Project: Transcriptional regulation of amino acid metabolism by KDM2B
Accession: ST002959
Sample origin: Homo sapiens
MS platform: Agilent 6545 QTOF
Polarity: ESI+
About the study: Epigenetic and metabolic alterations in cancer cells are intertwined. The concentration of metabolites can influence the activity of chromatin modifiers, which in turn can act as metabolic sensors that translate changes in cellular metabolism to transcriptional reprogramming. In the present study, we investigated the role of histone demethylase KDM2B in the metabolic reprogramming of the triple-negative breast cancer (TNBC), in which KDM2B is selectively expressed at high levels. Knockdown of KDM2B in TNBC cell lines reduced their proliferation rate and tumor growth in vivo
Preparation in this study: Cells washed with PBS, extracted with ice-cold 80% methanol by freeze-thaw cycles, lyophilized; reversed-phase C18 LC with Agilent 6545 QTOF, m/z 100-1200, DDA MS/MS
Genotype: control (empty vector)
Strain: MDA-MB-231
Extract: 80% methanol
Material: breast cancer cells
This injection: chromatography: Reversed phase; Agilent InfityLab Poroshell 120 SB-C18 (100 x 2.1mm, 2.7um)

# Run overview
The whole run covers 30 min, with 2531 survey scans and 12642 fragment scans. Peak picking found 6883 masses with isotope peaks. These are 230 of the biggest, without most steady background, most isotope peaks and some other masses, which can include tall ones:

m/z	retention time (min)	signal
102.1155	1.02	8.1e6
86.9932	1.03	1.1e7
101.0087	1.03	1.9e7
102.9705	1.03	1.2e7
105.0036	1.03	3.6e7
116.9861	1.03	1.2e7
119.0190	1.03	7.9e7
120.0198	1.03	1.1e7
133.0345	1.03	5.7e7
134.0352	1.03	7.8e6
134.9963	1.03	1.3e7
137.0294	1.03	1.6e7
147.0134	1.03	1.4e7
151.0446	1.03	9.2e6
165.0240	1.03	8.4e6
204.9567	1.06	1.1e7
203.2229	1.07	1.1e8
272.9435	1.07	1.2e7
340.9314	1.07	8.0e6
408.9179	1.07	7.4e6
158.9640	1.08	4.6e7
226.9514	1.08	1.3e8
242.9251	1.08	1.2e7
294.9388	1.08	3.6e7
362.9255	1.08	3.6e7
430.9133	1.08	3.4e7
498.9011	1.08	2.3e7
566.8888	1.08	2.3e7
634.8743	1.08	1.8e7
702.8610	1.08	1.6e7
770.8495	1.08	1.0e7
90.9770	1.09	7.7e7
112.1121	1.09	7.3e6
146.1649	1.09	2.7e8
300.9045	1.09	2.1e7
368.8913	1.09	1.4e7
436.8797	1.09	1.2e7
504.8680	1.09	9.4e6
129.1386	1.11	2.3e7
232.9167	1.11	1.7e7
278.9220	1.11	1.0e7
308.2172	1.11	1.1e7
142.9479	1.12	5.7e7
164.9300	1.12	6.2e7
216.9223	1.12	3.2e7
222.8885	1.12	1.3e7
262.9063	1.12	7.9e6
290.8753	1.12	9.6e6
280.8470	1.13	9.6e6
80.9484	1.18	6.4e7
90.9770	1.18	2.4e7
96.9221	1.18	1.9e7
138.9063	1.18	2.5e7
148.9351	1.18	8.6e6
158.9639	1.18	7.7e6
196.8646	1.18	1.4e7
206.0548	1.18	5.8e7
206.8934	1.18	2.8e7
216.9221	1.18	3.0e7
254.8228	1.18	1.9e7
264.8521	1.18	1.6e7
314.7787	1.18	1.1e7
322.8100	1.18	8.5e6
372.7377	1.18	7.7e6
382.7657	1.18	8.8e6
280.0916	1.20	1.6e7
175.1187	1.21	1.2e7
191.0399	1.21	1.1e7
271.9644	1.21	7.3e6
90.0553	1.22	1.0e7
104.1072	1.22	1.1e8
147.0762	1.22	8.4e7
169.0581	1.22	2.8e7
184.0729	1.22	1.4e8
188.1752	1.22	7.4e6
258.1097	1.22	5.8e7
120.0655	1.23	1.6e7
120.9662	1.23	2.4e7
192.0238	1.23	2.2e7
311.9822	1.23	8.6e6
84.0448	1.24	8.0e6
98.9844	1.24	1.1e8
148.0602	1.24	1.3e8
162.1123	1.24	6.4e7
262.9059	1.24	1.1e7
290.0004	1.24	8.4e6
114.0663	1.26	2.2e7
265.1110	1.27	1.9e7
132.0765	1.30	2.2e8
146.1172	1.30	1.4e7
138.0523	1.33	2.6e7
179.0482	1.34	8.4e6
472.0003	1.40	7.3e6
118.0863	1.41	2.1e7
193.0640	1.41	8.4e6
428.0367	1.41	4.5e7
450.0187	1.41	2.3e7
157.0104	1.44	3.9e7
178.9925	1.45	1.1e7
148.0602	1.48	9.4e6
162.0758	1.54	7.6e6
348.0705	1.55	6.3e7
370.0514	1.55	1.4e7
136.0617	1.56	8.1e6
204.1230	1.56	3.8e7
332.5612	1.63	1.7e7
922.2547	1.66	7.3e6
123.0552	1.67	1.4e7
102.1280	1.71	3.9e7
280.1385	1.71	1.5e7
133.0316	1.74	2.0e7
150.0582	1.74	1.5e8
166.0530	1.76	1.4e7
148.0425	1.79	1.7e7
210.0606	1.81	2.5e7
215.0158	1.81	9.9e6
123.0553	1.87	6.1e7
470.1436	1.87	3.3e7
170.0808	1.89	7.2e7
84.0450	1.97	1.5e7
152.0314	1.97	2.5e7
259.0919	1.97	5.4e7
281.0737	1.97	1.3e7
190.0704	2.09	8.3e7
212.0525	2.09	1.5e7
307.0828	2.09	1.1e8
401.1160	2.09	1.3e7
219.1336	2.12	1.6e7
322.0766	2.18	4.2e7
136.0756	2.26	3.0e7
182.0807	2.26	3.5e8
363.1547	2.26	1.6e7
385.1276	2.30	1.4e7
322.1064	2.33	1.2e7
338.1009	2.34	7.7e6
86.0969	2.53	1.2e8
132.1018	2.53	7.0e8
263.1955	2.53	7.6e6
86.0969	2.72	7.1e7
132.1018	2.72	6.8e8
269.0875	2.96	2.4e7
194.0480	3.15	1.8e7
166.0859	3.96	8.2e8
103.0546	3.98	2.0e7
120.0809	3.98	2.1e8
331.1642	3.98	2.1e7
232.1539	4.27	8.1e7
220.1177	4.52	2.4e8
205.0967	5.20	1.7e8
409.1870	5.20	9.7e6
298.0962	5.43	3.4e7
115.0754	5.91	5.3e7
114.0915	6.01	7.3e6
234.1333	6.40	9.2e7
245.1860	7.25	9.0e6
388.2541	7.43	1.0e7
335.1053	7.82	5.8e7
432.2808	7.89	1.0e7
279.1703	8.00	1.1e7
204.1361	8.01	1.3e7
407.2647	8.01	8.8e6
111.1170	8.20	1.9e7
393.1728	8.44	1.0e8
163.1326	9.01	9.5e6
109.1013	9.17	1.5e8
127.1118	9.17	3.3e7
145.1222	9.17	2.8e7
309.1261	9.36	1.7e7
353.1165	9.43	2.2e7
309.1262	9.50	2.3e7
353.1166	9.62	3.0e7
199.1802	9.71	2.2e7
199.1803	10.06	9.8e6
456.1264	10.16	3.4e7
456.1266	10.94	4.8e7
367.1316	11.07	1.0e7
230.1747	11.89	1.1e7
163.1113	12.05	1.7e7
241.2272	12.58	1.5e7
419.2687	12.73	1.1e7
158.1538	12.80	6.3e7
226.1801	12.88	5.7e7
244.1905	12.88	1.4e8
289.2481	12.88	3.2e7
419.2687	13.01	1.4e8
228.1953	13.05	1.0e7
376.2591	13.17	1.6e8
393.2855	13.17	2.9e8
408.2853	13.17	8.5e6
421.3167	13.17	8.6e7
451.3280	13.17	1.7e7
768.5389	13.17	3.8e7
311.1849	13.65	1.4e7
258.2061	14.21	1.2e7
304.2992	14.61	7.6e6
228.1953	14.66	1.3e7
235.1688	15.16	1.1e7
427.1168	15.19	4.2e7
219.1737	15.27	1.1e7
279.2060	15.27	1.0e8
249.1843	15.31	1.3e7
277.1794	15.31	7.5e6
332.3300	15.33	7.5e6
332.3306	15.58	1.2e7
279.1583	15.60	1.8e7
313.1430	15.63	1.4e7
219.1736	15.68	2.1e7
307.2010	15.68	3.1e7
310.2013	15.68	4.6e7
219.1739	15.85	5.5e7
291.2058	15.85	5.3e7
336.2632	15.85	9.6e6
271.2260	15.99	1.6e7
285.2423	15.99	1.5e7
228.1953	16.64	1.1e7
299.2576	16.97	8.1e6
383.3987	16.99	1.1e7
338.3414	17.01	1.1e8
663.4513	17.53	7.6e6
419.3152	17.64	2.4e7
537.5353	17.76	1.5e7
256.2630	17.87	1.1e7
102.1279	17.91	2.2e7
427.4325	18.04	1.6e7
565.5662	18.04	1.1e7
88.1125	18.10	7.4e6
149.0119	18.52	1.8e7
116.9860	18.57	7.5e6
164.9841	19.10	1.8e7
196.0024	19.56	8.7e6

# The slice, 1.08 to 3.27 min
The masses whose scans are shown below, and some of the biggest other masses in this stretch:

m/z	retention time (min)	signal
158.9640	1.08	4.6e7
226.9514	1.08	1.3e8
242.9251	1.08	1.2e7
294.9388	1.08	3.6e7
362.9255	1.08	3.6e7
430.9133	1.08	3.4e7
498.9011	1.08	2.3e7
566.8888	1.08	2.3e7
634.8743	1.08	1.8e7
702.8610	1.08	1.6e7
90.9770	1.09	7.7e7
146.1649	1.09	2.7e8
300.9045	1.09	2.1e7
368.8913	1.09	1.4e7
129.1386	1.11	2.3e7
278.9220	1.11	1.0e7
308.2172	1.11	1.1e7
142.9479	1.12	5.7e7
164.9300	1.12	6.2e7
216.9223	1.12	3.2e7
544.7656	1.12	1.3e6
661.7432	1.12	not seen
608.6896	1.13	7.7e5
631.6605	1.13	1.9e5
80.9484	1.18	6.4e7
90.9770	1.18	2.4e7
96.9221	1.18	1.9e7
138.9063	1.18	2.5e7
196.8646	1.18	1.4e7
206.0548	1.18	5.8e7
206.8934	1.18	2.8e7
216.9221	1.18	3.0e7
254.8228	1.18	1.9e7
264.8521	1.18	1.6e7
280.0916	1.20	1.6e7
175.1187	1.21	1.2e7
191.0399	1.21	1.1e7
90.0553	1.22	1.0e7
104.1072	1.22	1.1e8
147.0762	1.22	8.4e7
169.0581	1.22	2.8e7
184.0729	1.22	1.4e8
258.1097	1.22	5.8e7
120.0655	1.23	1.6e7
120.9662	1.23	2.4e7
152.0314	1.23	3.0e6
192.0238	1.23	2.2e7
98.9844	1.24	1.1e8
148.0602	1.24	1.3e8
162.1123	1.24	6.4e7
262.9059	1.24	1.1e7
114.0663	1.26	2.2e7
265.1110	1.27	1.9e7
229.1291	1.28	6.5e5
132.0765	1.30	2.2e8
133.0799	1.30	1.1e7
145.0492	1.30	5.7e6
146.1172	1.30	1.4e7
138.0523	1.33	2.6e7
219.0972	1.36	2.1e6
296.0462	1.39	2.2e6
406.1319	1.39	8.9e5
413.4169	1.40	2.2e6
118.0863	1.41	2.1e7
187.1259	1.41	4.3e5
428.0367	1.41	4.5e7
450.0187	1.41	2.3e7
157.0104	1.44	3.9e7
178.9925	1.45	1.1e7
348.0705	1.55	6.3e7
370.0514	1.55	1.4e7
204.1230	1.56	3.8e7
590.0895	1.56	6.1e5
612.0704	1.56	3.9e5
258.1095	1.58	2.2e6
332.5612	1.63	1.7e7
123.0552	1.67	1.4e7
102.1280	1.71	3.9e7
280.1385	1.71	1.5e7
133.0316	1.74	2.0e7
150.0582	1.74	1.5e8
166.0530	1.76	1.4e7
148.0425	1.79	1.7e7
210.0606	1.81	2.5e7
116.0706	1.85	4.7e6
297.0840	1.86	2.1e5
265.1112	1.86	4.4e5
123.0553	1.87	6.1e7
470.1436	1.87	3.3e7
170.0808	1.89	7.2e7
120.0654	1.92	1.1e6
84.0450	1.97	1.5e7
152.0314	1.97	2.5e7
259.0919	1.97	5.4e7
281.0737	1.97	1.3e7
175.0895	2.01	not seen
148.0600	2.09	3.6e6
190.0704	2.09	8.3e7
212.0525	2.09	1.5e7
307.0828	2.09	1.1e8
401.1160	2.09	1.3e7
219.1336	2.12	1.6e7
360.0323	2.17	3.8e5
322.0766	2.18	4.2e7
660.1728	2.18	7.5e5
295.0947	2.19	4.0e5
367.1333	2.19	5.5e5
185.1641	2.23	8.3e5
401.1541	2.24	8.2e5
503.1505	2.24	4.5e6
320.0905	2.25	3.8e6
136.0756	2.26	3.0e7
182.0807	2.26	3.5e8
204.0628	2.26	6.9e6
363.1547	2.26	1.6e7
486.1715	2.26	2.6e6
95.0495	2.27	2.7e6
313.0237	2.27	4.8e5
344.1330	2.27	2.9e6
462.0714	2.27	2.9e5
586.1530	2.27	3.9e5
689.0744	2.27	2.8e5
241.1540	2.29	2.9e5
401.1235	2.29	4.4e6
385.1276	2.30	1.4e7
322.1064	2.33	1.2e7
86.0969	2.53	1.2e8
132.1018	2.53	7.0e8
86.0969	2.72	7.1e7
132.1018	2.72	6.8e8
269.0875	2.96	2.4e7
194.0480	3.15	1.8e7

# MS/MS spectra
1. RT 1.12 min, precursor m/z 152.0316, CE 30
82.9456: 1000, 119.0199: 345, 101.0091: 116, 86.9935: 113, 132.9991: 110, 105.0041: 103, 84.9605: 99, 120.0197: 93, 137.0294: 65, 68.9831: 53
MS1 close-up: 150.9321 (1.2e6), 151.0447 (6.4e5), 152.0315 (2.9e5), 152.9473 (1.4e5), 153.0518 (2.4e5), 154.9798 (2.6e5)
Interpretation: Ion formula C5H7NNaO3+; adduct and structure open. This ion alone may not settle the call. Some main peaks are unassigned, so the spectrum may be mixed.

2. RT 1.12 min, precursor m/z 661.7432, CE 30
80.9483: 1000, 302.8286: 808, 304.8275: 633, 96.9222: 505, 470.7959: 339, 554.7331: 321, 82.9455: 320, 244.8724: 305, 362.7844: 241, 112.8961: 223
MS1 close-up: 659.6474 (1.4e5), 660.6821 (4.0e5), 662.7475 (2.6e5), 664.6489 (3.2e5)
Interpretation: Likely inorganic or metal-containing ion. Confidence 0.65.

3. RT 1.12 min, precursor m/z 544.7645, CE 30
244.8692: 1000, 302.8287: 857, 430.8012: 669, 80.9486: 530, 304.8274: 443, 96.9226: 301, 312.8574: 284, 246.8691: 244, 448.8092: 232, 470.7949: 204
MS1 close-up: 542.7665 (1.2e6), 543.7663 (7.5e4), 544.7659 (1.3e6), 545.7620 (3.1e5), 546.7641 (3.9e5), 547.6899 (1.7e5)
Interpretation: Likely inorganic or metal-containing ion. Confidence 0.65.

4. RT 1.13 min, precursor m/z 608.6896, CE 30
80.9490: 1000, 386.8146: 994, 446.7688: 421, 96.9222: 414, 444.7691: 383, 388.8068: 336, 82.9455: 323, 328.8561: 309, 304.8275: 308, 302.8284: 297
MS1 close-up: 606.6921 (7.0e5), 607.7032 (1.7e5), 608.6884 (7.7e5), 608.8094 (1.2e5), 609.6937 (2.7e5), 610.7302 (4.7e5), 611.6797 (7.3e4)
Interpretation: Likely inorganic or metal-containing ion. Confidence 0.80.

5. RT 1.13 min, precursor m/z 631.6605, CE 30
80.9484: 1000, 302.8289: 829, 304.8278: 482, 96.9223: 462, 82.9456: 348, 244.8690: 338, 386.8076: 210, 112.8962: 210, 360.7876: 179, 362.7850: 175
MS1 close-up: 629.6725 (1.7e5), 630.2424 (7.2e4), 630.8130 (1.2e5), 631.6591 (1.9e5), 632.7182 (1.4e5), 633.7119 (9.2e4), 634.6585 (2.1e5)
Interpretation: Likely inorganic or metal-containing ion. Confidence 0.80.

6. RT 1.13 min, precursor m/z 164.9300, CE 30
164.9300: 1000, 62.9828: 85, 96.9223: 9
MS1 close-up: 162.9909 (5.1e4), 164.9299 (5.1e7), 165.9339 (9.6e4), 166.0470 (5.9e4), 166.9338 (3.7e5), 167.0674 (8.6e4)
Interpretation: Likely inorganic or metal-containing ion. A better scan would help confirm this. Confidence 0.78.

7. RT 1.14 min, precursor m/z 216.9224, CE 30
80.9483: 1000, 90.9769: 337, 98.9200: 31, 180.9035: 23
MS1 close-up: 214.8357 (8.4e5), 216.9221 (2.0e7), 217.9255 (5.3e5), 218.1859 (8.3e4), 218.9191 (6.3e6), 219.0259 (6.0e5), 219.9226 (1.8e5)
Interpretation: Reads as salt cluster ion (C2O2ClF3Na3+). Confidence 0.97.

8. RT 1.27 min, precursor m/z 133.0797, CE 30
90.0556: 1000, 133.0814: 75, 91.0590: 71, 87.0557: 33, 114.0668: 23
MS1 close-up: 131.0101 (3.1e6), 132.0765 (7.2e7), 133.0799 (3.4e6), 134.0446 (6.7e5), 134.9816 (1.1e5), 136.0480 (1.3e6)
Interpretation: Likely Creatine, CN(CC(=O)O)C(=N)N (C4H9N3O2, [M+H]+). Confidence 0.80. Class: Carboxylic acids and derivatives. The selected precursor is its M+1 isotope peak.

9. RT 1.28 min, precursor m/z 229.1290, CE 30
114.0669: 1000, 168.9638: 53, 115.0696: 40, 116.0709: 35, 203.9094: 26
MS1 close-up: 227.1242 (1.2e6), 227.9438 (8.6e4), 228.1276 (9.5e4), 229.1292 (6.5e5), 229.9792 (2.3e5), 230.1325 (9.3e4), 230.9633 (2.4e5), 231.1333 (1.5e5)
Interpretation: Small ions: 114.0669 C4H8N3O+. Formula candidates: C9H17N4O3+, score 0.33. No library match.

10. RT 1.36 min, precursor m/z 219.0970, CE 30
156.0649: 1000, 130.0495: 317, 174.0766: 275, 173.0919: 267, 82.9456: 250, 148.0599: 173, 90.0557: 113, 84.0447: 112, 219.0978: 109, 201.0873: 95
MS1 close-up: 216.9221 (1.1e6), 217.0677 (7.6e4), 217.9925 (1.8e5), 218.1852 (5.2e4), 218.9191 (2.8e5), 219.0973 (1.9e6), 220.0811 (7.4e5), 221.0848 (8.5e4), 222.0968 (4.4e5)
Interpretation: Ion formula C8H15N2O5+; adduct and structure open. A better scan would help confirm this.

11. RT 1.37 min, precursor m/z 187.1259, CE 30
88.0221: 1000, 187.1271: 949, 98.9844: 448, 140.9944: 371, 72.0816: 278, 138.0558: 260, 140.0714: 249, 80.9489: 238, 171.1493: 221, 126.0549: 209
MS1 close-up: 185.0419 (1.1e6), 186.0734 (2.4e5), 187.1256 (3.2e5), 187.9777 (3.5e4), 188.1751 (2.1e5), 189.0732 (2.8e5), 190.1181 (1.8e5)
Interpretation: Best ion formula, uncertain: C9H19N2S+. The call may need more than this one scan.

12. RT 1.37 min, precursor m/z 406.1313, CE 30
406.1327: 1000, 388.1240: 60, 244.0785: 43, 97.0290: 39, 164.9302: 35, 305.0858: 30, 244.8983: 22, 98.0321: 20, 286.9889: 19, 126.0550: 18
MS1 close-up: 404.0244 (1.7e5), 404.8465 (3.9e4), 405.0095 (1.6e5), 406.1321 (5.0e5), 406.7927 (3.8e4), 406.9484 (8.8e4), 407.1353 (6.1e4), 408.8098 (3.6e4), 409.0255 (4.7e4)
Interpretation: Likely Gal.beta.1-4GlcNAc, CC(=O)NC1C(O)OC(CO)C(OC2OC(CO)C(O)C(O)C2O)C1O or a close isomer (C14H25NO11, [M+Na]+).

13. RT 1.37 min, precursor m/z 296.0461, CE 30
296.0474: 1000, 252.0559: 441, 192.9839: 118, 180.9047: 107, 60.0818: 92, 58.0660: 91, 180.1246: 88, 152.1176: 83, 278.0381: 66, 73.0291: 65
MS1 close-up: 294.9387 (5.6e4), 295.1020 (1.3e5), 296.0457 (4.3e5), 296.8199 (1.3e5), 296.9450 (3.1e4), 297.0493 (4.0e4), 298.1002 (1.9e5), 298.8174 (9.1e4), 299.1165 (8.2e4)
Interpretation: Mass differences fit H2O to 278.0381. Small ions: 73.0291 C3H5O2+. No formula scored well. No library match.

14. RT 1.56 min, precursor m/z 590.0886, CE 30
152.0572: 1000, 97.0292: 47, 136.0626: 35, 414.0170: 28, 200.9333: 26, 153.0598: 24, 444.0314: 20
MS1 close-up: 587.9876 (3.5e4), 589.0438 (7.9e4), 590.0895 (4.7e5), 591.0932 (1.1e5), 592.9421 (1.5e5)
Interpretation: Likely GDP-L-fucose, CC1OC(OP(=O)(O)OP(=O)(O)OCC2OC(n3cnc4c(=O)[nH]c(N)nc43)C(O)C2O)C(O)C(O)C1O or a close isomer (C16H25N5O15P2, [M+H]+). Confidence 0.72. Class: Purine nucleotides.
Fragment ions: 97.0292 C5H5O2+; 152.0572 C5H6N5O+

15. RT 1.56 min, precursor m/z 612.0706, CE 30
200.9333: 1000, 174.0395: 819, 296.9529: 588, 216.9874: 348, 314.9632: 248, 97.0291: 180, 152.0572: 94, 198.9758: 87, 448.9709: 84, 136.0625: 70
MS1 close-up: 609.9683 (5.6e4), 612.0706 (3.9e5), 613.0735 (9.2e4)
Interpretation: Elutes with scan 14, and the two masses fit one molecule, C16H25N5O15P2, as [M+H]+ there and [M+Na]+ here. That would make the ion C16H25N5NaO15P2+.
Fragment ions: 97.0291 C5H5O2+; 136.0625 C5H6N5+; 152.0572 C5H6N5O+; 198.9758 C2H4N2O7P+

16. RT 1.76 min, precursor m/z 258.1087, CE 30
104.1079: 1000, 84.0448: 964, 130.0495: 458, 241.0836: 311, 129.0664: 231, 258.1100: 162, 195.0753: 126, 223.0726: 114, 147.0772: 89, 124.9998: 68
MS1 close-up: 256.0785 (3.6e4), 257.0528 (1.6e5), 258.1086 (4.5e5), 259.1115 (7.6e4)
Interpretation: Best ion formula, uncertain: C8H21NO6P+. Confidence 0.75.
Fragment ions: 84.0448 C4H6NO+; 104.1079 C5H14NO+ (loss of C3H7O5P); 124.9998 C2H6O4P+ (loss of C6H15NO2); 130.0495 C5H8NO3+; 241.0836 C8H18O6P+ (loss of NH3); 258.1100 C8H21NO6P+ (precursor)

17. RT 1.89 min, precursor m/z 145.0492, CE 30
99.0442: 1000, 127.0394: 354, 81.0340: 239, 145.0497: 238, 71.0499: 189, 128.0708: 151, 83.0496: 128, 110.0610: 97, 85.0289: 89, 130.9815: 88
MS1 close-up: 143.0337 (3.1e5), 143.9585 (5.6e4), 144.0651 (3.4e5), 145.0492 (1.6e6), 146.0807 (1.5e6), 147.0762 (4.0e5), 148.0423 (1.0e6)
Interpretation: Ion formula C6H9O4+; adduct and structure open. Possibly formed in the source. Confidence 1.00.
Fragment ions: 71.0499 C4H7O+ (loss of C2H2O3); 81.0340 C5H5O+ (loss of CH2O2 + H2O); 83.0496 C5H7O+ (loss of CH2O3); 85.0289 C4H5O2+ (loss of C2H4O2); 99.0442 C5H7O2+ (loss of CH2O2); 127.0394 C6H7O3+ (loss of H2O); 145.0497 C6H9O4+ (precursor)

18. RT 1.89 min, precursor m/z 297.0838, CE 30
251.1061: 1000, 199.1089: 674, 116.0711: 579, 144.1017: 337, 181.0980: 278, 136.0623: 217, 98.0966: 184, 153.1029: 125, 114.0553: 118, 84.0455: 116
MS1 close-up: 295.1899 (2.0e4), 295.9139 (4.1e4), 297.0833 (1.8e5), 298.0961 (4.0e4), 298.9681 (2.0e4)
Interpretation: Mass differences fit H3PO4 to 199.1089. Small ions: 153.1029 C8H13N2O+, 136.0623 C5H6N5+, 116.0711 C5H10NO2+, 114.0553 C5H8NO2+, 98.0966 C6H12N+. No formula scored well. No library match.

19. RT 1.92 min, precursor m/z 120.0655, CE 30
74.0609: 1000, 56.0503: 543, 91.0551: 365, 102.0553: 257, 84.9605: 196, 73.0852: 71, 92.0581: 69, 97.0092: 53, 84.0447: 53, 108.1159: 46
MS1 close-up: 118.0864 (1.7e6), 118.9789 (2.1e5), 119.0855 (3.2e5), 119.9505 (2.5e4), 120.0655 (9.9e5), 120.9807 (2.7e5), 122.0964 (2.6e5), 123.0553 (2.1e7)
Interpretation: Ion C4H10NO3+, likely [M+H]+ of C4H9NO3; structure open. Confidence 0.96. Class: Carboxylic acids and derivatives.
Chance of each structure for C4H9NO3 [M+H]+: threonine, CC(O)C(N)C(=O)O 15%; something else 85%
Fragment ions: 56.0503 C3H6N+ (loss of CH2O2 + H2O); 74.0609 C3H8NO+ (loss of CH2O2); 84.0447 C4H6NO+ (loss of 2 H2O); 102.0553 C4H8NO2+ (loss of H2O)

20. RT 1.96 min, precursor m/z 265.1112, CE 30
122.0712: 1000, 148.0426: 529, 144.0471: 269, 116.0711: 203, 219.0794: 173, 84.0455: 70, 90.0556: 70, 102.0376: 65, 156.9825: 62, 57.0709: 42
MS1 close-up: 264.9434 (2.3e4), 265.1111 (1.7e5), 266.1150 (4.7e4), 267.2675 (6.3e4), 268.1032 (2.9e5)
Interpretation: Ion formula C12H17N4OS+; adduct and structure open. Confidence 0.99. Class: Diazines.
Fragment ions: 57.0709 C4H9+; 84.0455 C4H6NO+ (loss of C8H11N3S); 102.0376 C4H8NS+ (loss of C8H9N3O); 122.0712 C6H8N3+ (loss of C6H9NOS)

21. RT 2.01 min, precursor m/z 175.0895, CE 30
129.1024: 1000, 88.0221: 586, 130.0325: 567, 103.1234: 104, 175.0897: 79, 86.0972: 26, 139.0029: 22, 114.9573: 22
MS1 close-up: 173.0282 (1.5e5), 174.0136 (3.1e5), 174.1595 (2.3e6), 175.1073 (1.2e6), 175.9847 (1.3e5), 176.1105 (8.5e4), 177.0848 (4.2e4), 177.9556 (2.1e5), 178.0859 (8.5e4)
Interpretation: Ion formula C7H15N2OS+; adduct and structure open. Confidence 0.92.
Chance of each structure for C7H14N2OS [M+H]+: N,N-dimethylmorpholine-4-carbothioamide, CN(C)C(=S)N1CCOCC1 6%; S-(2-aminoethyl) pyrrolidine-2-carbothioate, NCCSC(=O)C1CCCN1 4%; something else 90%
Fragment ions: 88.0221 C3H6NS+ (loss of C4H9NO); 103.1234 C5H15N2+ (loss of C2OS); 129.1024 C6H13N2O+ (loss of CH2S); 130.0325 C5H8NOS+ (loss of C2H7N); 175.0897 C7H15N2OS+ (precursor)

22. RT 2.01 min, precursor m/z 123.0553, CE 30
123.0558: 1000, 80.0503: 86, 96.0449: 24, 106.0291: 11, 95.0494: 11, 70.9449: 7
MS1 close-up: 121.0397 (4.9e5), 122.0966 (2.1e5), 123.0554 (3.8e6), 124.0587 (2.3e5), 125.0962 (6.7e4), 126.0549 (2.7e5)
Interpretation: [M+H]+ of C6H6N2O: Nicotinamide, NC(=O)c1cccnc1. Confidence 0.91. Class: Pyridines and derivatives.
Chance of each structure for C6H6N2O [M+H]+: Nicotinamide, NC(=O)c1cccnc1 91%; something else 9%
Fragment ions: 80.0503 C5H6N+ (loss of HNCO); 96.0449 C5H6NO+ (loss of HCN); 106.0291 C6H4NO+ (loss of NH3); 123.0558 C6H7N2O+ (precursor)

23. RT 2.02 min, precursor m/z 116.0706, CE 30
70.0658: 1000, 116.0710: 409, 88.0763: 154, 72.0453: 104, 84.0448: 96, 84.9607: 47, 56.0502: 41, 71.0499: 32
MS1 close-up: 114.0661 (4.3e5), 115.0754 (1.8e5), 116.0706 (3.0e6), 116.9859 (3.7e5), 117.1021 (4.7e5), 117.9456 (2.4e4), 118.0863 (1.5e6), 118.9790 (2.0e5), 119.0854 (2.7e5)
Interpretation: Ion formula C5H10NO2+; adduct and structure open. Possibly formed in the source. Confidence 1.00.
Fragment ions: 56.0502 C3H6N+ (loss of C2H4O2); 70.0658 C4H8N+ (loss of CH2O2); 72.0453 C3H6NO+ (loss of C2H4O); 84.0448 C4H6NO+ (loss of CH4O); 88.0763 C4H10NO+ (loss of CO); 116.0710 C5H10NO2+ (precursor)

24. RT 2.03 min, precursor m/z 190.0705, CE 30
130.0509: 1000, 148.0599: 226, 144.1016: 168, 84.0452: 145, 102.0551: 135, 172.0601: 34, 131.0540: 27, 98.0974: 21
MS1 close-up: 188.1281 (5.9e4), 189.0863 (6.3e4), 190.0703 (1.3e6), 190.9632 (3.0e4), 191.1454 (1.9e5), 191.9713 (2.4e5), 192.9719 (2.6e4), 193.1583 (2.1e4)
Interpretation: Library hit: N-acetyl-dl-glutamic acid; C7H11NO5; [M+H]+; O=C(O)C(CCC(=O)O)NC(C)=O. Compound class: Organic acids and derivatives > Carboxylic acids and derivatives.
Fragment ions: 84.0452 C4H6NO+ (loss of C3H6O4); 102.0551 C4H8NO2+ (loss of C3H4O3); 130.0509 C5H8NO3+ (piece *CC(NC(C)=O)C(=O)O)

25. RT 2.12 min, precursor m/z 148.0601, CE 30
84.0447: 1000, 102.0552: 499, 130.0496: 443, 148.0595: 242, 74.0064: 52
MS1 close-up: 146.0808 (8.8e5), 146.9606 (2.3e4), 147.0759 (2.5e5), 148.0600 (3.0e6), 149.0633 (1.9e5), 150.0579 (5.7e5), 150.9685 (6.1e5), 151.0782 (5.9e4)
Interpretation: Likely glutamic acid, NC(CCC(=O)O)C(=O)O or a close isomer (C5H9NO4, [M+H]+). Confidence 0.75. Class: Carboxylic acids and derivatives.
Chance of each structure for C5H9NO4 [M+H]+: glutamic acid, NC(CCC(=O)O)C(=O)O 47%; something else 53%
Fragment ions: 84.0447 C4H6NO+ (loss of CH2O2 + H2O); 102.0552 C4H8NO2+ (loss of CH2O2); 130.0496 C5H8NO3+ (loss of H2O); 148.0595 C5H10NO4+ (precursor)

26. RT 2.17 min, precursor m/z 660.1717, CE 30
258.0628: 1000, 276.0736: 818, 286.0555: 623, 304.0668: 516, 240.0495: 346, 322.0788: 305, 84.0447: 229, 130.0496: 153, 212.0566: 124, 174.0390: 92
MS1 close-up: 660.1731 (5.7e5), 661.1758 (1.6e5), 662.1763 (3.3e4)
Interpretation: Best ion formula, uncertain: C22H34N3O20+. This ion alone may not settle the call.

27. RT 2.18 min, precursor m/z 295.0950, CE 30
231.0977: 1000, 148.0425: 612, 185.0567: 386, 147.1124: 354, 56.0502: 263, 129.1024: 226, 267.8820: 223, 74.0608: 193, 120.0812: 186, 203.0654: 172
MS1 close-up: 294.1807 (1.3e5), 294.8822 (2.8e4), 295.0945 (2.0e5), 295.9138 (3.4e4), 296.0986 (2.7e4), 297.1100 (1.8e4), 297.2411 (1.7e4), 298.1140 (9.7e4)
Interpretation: Ion C10H19N2O6S+, likely [M+H]+ of C10H18N2O6S; structure open. Confidence 0.88. Class: Carboxylic acids and derivatives.
Fragment ions: 56.0502 C3H6N+; 74.0608 C3H8NO+; 120.0812 C8H10N+; 129.1024 C6H13N2O+ (loss of C4H6O5S); 147.1124 C6H15N2O2+ (loss of C4H4O4S); 148.0425 C5H10NO2S+ (loss of C5H9NO4); 185.0567 C7H9N2O4+; 231.0977 C9H15N2O5+ (loss of CH4OS)

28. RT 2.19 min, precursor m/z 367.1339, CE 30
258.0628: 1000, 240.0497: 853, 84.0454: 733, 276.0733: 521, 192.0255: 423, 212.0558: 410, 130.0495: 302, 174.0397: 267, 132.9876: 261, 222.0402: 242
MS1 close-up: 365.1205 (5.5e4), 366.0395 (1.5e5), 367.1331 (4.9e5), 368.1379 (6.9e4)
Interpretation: Best ion formula, uncertain: C13H24N3O7S+. The selected precursor is its M+1 isotope peak. Confidence 0.61.

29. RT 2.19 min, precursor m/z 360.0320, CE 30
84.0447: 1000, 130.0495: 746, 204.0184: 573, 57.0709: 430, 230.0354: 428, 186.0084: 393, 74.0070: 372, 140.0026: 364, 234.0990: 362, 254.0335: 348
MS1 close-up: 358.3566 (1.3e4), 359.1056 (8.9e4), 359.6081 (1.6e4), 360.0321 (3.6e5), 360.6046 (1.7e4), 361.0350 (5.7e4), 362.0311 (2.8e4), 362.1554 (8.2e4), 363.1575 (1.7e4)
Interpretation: Ion C11H15KNO10+, likely [M+K]+ of C11H15NO10; structure open. Confidence 0.85. Class: Carboxylic acids and derivatives. This ion alone may not settle the call.
Fragment ions: 57.0709 C4H9+; 84.0447 C4H6NO+; 130.0495 C5H8NO3+; 140.0026 C8H5K+•; 186.0084 C9H7KO2+•; 204.0184 C9H9KO3+•

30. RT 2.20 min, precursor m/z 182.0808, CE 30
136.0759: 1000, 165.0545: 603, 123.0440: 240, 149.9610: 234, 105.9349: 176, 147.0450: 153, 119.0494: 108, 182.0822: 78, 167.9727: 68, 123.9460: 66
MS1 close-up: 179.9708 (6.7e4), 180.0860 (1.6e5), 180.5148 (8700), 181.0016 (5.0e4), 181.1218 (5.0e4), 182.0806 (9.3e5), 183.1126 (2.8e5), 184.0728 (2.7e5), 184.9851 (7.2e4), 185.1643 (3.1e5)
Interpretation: [M+H]+ of C9H11NO3: Tyrosine, NC(Cc1ccc(O)cc1)C(=O)O. Confidence 1.00. Class: Carboxylic acids and derivatives.
Chance of each structure for C9H11NO3 [M+H]+: Tyrosine, NC(Cc1ccc(O)cc1)C(=O)O 100%; something else 0%
Fragment ions: 119.0494 C8H7O+ (loss of CH5NO2); 123.0440 C7H7O2+ (loss of C2H5NO); 136.0759 C8H10NO+ tyrosine immonium; 147.0450 C9H7O2+ (loss of H2O + NH3); 165.0545 C9H9O3+ (loss of NH3); 182.0822 C9H12NO3+ (precursor)

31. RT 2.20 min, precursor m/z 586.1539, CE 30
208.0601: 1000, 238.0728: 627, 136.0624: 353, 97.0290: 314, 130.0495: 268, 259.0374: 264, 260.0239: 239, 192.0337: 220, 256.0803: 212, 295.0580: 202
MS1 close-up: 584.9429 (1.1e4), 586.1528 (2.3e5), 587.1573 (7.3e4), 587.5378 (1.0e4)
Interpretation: Small ions: 136.0624 C5H6N5+, 97.0290 C5H5O2+. No formula scored well. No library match.

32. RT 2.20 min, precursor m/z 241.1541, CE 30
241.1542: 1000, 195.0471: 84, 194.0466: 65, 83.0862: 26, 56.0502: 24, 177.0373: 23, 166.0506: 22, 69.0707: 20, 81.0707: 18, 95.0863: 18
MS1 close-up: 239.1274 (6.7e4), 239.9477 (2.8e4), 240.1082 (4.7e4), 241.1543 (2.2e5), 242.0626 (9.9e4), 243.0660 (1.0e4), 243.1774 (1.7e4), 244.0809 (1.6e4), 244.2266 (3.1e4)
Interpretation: Ion formula C12H21N2O3+; adduct and structure open. A better scan would help confirm this.

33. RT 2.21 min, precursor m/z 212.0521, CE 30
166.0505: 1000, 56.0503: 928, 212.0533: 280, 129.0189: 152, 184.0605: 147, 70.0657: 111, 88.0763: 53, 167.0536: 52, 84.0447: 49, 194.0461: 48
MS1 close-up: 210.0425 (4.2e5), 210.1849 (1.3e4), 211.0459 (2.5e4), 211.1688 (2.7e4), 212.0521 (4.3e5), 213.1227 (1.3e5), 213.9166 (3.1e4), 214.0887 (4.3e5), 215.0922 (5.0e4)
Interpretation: Comes out with scan 24, and the two masses fit one molecule, C7H11NO5, as [M+H]+ there and [M+Na]+ here. Going by this scan only: Small ions: 129.0189 C5H5O4+, 88.0763 C4H10NO+, 70.0657 C4H8N+. No formula scored well. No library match.

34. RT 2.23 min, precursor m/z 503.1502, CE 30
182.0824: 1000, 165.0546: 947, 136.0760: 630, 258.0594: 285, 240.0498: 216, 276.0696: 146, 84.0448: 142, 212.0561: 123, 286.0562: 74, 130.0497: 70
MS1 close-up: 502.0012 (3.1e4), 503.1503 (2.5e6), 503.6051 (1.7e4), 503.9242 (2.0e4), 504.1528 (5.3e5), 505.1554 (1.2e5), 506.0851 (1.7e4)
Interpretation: Best ion formula, uncertain: C20H27N2O13+. Confidence 0.58.
Chance of each structure for C20H26N2O13 [M+H]+: O=C(O)CCC(NC(=O)C(O)C(O)C(O)C(O)C(=O)O)C(=O)NC(Cc1ccc(O)cc1)C(=O)O (in silico) 13%; something else 87%
Fragment ions: 84.0448 C4H6NO+; 130.0497 C5H8NO3+; 136.0760 C8H10NO+; 165.0546 C9H9O3+; 182.0824 C9H12NO3+; 212.0561 C9H10NO5+; 286.0562 C11H12NO8+

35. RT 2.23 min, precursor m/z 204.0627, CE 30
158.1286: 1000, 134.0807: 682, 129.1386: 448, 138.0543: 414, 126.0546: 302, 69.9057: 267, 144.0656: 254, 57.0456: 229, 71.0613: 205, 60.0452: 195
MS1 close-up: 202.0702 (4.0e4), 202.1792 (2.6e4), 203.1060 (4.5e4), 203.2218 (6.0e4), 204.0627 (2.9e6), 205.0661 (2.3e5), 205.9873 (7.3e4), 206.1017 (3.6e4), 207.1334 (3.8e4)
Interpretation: Appears at about the same time as scan 30, and together they fit one molecule, C9H11NO3, as [M+H]+ there and [M+Na]+ here. So this ion is probably C9H11NNaO3+.

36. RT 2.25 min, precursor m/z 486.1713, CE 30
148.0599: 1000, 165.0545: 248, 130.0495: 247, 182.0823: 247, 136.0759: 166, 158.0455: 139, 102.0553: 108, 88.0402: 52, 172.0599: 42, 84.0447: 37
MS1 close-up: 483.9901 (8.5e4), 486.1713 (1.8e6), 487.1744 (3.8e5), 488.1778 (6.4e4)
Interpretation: Small ions: 158.0455 C6H8NO4+, 136.0759 C8H10NO+, 102.0553 C4H8NO2+, 88.0402 C3H6NO2+. No formula scored well. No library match.

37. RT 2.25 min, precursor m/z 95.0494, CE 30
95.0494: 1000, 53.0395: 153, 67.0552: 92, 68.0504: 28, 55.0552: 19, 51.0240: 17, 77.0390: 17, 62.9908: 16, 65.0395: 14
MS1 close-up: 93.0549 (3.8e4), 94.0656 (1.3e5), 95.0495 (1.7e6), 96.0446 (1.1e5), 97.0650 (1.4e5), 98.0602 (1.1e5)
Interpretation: [M+H]+ of C6H6O; best candidate, uncertain: Phenol, Oc1ccccc1. Confidence 0.66.
Chance of each structure for C6H6O [M+H]+: Phenol, Oc1ccccc1 66%; bicyclo[2.2.0]hex-5-en-2-one, O=C1CC2C=CC12 5%; tricyclo[3.1.0.02,6]hexan-3-one, O=C1CC2C3C1C23 4%; something else 25%
Fragment ions: 51.0240 C4H3+ (loss of C2H4O); 53.0395 C4H5+ (loss of C2H2O); 65.0395 C5H5+ (loss of CH2O); 67.0552 C5H7+ (loss of CO); 77.0390 C6H5+ (loss of H2O); 95.0494 C6H7O+ (precursor)

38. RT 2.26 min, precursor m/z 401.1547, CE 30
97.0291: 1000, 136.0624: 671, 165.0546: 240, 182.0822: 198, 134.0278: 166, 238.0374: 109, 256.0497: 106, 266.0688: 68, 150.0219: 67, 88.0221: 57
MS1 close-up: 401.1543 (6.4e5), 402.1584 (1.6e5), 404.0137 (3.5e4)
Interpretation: Small ions: 136.0624 C5H6N5+, 97.0291 C5H5O2+. No formula scored well. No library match.

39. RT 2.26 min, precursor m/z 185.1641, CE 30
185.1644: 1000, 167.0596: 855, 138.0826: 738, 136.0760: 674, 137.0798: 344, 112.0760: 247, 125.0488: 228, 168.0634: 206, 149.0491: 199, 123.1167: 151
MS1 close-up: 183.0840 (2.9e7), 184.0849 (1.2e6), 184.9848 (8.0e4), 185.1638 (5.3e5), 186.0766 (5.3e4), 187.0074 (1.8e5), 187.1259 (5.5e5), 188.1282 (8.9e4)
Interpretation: Best ion formula, uncertain: C10H21N2O+. A better scan would help confirm this. Some main peaks are unassigned, so the spectrum may be mixed.

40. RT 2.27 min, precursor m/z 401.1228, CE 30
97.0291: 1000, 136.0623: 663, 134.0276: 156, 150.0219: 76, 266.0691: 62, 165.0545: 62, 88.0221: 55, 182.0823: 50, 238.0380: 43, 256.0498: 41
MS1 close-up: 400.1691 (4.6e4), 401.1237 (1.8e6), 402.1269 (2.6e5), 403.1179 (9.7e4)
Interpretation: [M+H]+ of C14H20N6O6S; best candidate, uncertain: Nc1ncnc2c1ncn2C1OC(CS(=O)CCC(N)C(=O)O)C(O)C1O. Confidence 0.64. Class: 5'-deoxyribonucleosides.
Chance of each structure for C14H20N6O6S [M+H]+: Nc1ncnc2c1ncn2C1OC(CS(=O)CCC(N)C(=O)O)C(O)C1O 64%; something else 36%
Fragment ions: 88.0221 C3H6NS+; 97.0291 C5H5O2+; 134.0276 C4H8NO2S+; 136.0623 C5H6N5+; 165.0545 C9H9O3+; 182.0823 C9H12NO3+

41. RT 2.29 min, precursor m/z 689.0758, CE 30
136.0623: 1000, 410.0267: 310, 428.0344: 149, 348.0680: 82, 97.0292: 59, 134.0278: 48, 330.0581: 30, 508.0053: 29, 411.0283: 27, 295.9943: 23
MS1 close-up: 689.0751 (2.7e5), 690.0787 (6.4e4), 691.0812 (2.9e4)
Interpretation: Small ions: 136.0623 C5H6N5+, 97.0292 C5H5O2+. No formula scored well. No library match.

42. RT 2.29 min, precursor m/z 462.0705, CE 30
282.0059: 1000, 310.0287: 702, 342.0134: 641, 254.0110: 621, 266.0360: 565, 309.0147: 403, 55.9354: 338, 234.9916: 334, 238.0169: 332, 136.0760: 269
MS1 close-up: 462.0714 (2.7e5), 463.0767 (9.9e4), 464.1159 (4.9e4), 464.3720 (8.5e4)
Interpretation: Reads as iron adduct ion (FeC13H28NO11S+). Confidence 0.57.

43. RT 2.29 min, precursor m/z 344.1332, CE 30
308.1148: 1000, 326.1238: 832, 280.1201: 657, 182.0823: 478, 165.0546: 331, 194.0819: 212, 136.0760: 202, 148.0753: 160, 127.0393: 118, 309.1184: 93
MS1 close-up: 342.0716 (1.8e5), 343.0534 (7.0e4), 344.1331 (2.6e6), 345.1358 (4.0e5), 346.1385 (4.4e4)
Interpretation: Ion C15H22NO8+, likely [M+H]+ of C15H21NO8; structure open. Confidence 0.97. Class: Carboxylic acids and derivatives.
Chance of each structure for C15H21NO8 [M+H]+: N-(1-deoxy-fructopyranos-1-yl)-tyrosine betaine, O=C(O)C(Cc1ccc(O)cc1)NCC1(O)OCC(O)C(O)C1O 15%; N-Fructosyl tyrosine, O=C(O)C(Cc1ccc(O)cc1)NCC1(O)OC(CO)C(O)C1O 11%; O=C(O)C(Cc1ccc(O)cc1)NCC(=O)C(O)C(O)C(O)CO 3%; something else 71%
Fragment ions: 127.0393 C6H7O3+; 136.0760 C8H10NO+; 148.0753 C9H10NO+ (loss of C6H12O7); 165.0546 C9H9O3+ (loss of C6H13NO5); 182.0823 C9H12NO3+ (loss of C6H10O5); 194.0819 C10H12NO3+ (loss of C5H10O5); 308.1148 C15H18NO6+ (loss of 2 H2O); 326.1238 C15H20NO7+ (loss of H2O)

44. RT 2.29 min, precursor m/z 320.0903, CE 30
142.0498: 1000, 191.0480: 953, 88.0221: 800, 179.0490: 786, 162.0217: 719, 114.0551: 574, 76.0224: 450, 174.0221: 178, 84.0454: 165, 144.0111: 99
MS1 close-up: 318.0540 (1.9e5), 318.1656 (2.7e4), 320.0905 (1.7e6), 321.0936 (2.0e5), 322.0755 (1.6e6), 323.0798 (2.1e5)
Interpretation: Ion C11H18N3O6S+, likely [M+H]+ of C11H17N3O6S; structure open. Confidence 0.86. Class: Carboxylic acids and derivatives.
Chance of each structure for C11H17N3O6S [M+H]+: NC(CSCN1C(=O)CCC1C(=O)O)C(=O)NCC(=O)O 19%; something else 81%
Fragment ions: 76.0224 C2H6NS+; 84.0454 C4H6NO+; 88.0221 C3H6NS+; 114.0551 C5H8NO2+; 142.0498 C6H8NO3+ (loss of C5H10N2O3S); 144.0111 C5H6NO2S+ (loss of C6H12N2O4); 174.0221 C6H8NO3S+ (loss of C5H10N2O3); 179.0490 C5H11N2O3S+ (loss of C6H7NO3)

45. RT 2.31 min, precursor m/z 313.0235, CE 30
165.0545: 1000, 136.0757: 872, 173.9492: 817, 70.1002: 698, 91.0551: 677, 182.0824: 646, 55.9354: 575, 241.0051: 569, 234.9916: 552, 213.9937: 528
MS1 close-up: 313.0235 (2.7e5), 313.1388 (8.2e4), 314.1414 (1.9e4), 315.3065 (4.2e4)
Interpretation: Reads as iron adduct ion (FeC12H14N2O3Na+). A better scan would help confirm this. Confidence 0.70.

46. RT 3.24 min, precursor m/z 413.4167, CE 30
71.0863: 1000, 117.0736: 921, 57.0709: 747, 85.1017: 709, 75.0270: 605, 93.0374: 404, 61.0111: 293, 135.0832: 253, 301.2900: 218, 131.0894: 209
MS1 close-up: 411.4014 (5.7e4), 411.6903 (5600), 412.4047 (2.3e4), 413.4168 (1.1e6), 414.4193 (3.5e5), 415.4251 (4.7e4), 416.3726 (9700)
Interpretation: Small ions: 85.1017 C6H13+, 71.0863 C5H11+. No formula scored well. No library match.

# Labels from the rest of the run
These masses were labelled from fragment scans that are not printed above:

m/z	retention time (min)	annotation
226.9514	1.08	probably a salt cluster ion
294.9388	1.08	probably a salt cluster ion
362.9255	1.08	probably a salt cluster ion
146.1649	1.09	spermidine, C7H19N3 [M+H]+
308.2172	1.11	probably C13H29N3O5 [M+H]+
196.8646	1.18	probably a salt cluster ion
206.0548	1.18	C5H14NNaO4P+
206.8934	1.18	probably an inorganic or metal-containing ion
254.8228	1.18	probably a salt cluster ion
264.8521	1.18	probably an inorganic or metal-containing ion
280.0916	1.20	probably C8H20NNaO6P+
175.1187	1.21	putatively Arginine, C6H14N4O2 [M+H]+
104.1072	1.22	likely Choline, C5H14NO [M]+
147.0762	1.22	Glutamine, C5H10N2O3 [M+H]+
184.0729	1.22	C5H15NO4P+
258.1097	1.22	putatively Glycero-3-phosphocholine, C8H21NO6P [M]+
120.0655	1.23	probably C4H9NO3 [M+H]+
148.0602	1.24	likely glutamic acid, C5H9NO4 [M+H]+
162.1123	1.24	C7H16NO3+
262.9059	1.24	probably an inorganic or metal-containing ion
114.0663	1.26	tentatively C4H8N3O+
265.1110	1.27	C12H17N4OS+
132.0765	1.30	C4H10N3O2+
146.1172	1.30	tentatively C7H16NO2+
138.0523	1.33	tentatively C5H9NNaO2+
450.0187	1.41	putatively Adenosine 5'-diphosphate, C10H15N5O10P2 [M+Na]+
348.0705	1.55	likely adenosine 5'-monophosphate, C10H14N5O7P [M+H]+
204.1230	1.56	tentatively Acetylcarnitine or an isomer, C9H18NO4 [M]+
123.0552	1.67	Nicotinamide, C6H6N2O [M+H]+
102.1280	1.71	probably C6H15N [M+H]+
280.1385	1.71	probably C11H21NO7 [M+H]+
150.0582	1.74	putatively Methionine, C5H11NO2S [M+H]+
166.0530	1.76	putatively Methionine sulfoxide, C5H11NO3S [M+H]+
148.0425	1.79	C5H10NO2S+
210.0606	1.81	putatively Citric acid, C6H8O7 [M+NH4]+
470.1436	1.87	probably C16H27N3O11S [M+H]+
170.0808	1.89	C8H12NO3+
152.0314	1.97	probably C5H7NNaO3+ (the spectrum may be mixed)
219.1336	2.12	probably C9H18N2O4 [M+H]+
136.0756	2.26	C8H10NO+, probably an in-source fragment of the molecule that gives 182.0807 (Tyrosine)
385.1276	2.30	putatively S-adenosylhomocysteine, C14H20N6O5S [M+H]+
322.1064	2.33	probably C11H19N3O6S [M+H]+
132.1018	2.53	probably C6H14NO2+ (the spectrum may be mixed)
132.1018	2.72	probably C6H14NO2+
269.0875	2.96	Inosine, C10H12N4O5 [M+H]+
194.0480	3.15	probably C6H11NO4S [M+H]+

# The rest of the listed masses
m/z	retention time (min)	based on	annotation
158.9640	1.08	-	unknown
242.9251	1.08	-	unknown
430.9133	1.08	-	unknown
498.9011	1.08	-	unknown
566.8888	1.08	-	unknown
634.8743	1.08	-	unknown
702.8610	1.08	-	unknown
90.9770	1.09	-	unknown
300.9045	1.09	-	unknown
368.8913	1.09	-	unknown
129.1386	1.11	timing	probably [M+H-NH3]+ of the molecule that gives 146.1649 (spermidine)
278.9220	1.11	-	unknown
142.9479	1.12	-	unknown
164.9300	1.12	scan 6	probably an inorganic or metal-containing ion
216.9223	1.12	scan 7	probably a salt cluster ion
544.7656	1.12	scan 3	probably an inorganic or metal-containing ion
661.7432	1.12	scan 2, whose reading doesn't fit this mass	unknown
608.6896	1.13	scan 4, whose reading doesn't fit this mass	unknown
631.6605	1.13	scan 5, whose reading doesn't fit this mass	unknown
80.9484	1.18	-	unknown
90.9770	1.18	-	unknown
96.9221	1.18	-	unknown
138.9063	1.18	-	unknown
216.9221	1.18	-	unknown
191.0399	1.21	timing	probably [M+2Na-H]+ of the molecule that gives 147.0762 (Glutamine)
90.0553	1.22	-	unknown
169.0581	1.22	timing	probably [M+Na]+ of the molecule that gives 147.0762 (Glutamine)
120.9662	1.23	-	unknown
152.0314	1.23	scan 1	probably C5H7NNaO3+ (the spectrum may be mixed)
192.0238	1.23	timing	probably [M+2Na-H]+ of the molecule that gives 148.0602 (likely glutamic acid)
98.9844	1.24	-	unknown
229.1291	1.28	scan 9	unknown
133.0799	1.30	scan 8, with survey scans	probably an isotope peak of 132.0765
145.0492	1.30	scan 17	C6H9O4+
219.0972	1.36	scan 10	probably C8H15N2O5+
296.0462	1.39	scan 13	unknown
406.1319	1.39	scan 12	likely Gal.beta.1-4GlcNAc or an isomer, C14H25NO11 [M+Na]+
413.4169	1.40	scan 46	unknown
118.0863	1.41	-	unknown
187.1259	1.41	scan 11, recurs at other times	tentatively C9H19N2S+ (perhaps background, or a peak's tail)
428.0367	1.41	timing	probably [M+H]+ of the molecule that gives 450.0187 (putatively Adenosine 5'-diphosphate)
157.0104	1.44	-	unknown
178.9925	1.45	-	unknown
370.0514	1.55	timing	probably [M+Na]+ of the molecule that gives 348.0705 (likely adenosine 5'-monophosphate)
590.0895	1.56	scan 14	likely GDP-L-fucose or an isomer, C16H25N5O15P2 [M+H]+
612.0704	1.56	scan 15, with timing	probably [M+Na]+ of the molecule that gives 590.0895 (likely GDP-L-fucose or an isomer)
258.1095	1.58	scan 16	tentatively C8H21NO6P+
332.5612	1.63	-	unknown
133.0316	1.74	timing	probably [M+H-NH3]+ of the molecule that gives 150.0582 (putatively Methionine)
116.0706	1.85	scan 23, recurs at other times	C5H10NO2+ (perhaps background, or a peak's tail)
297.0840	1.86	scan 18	unknown
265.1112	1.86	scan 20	C12H17N4OS+
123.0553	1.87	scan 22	Nicotinamide, C6H6N2O [M+H]+
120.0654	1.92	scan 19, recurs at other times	probably C4H9NO3 [M+H]+ (perhaps background, or a peak's tail)
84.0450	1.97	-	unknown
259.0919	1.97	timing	probably [2M+H]+ of the molecule that gives 152.0314 (C5H7NO3)
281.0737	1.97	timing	probably [2M+Na]+ of the molecule that gives 152.0314 (C5H7NO3)
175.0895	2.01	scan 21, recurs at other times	C7H15N2OS+ (not in the survey scan, so doubtful) (perhaps background, or a peak's tail)
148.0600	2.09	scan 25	likely glutamic acid or an isomer, C5H9NO4 [M+H]+
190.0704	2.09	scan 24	putatively N-acetyl-dl-glutamic acid, C7H11NO5 [M+H]+
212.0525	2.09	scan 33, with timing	probably [M+Na]+ of the molecule that gives 190.0704 (putatively N-acetyl-dl-glutamic acid)
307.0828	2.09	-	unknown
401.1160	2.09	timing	probably [2M+Na]+ of the molecule that gives 190.0704 (putatively N-acetyl-dl-glutamic acid)
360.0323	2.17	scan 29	probably C11H15NO10 [M+K]+
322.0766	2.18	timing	probably [M+H]+ of the molecule that gives 360.0323 (C11H15NO10)
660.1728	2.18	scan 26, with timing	probably [2M+NH4]+ of the molecule that gives 360.0323 (C11H15NO10)
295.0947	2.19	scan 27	probably C10H18N2O6S [M+H]+
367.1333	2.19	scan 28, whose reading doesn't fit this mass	unknown
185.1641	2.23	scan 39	tentatively C10H21N2O+ (the spectrum may be mixed)
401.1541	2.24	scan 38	unknown
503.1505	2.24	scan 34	tentatively C20H27N2O13+
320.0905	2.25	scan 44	probably C11H17N3O6S [M+H]+
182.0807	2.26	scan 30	Tyrosine, C9H11NO3 [M+H]+
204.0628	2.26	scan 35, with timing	probably [M+Na]+ of the molecule that gives 182.0807 (Tyrosine)
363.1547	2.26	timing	probably [2M+H]+ of the molecule that gives 182.0807 (Tyrosine)
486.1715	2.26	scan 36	unknown
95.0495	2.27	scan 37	tentatively Phenol, C6H6O [M+H]+
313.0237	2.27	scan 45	probably an iron adduct ion
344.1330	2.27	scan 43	probably C15H21NO8 [M+H]+
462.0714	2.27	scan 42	probably an iron adduct ion
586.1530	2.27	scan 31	unknown
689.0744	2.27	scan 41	unknown
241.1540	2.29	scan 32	probably C12H21N2O3+
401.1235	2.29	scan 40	tentatively Nc1ncnc2c1ncn2C1OC(CS(=O)CCC(N)C(=O)O)C(O)C1O, C14H20N6O6S [M+H]+
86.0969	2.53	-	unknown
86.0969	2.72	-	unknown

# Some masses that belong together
- At 1.09 min, 2 masses probably come from one molecule, spermidine (C7H19N3): 146.1649 [M+H]+ and 129.1386 [M+H-NH3]+.
- At 1.22 min, 3 masses probably come from one molecule, Glutamine (C5H10N2O3): 147.0762 [M+H]+, 169.0581 [M+Na]+ and 191.0399 [M+2Na-H]+.
- At 1.24 min, 2 masses probably come from one molecule, likely glutamic acid (C5H9NO4): 148.0602 [M+H]+ and 192.0238 [M+2Na-H]+.
- At 1.41 min, 2 masses probably come from one molecule, putatively Adenosine 5'-diphosphate (C10H15N5O10P2): 450.0187 [M+Na]+ and 428.0367 [M+H]+.
- At 1.55 min, 2 masses probably come from one molecule, likely adenosine 5'-monophosphate (C10H14N5O7P): 348.0705 [M+H]+ and 370.0514 [M+Na]+.
- At 1.56 min, 2 masses probably come from one molecule, likely GDP-L-fucose or an isomer (C16H25N5O15P2): 590.0895 [M+H]+ and 612.0704 [M+Na]+.
- At 1.74 min, 2 masses probably come from one molecule, putatively Methionine (C5H11NO2S): 150.0582 [M+H]+ and 133.0316 [M+H-NH3]+.
- At 1.97 min, 3 masses probably come from one molecule, C5H7NO3: 152.0314 [M+Na]+, 259.0919 [2M+H]+ and 281.0737 [2M+Na]+.
- At 2.09 min, 3 masses probably come from one molecule, putatively N-acetyl-dl-glutamic acid (C7H11NO5): 190.0704 [M+H]+, 212.0525 [M+Na]+ and 401.1160 [2M+Na]+.
- At 2.17 min, 3 masses probably come from one molecule, C11H15NO10: 360.0323 [M+K]+, 322.0766 [M+H]+ and 660.1728 [2M+NH4]+.
- At 2.26 min, 4 masses probably come from one molecule, Tyrosine (C9H11NO3): 182.0807 [M+H]+, 204.0628 [M+Na]+, 363.1547 [2M+H]+ and 136.0756 fragment.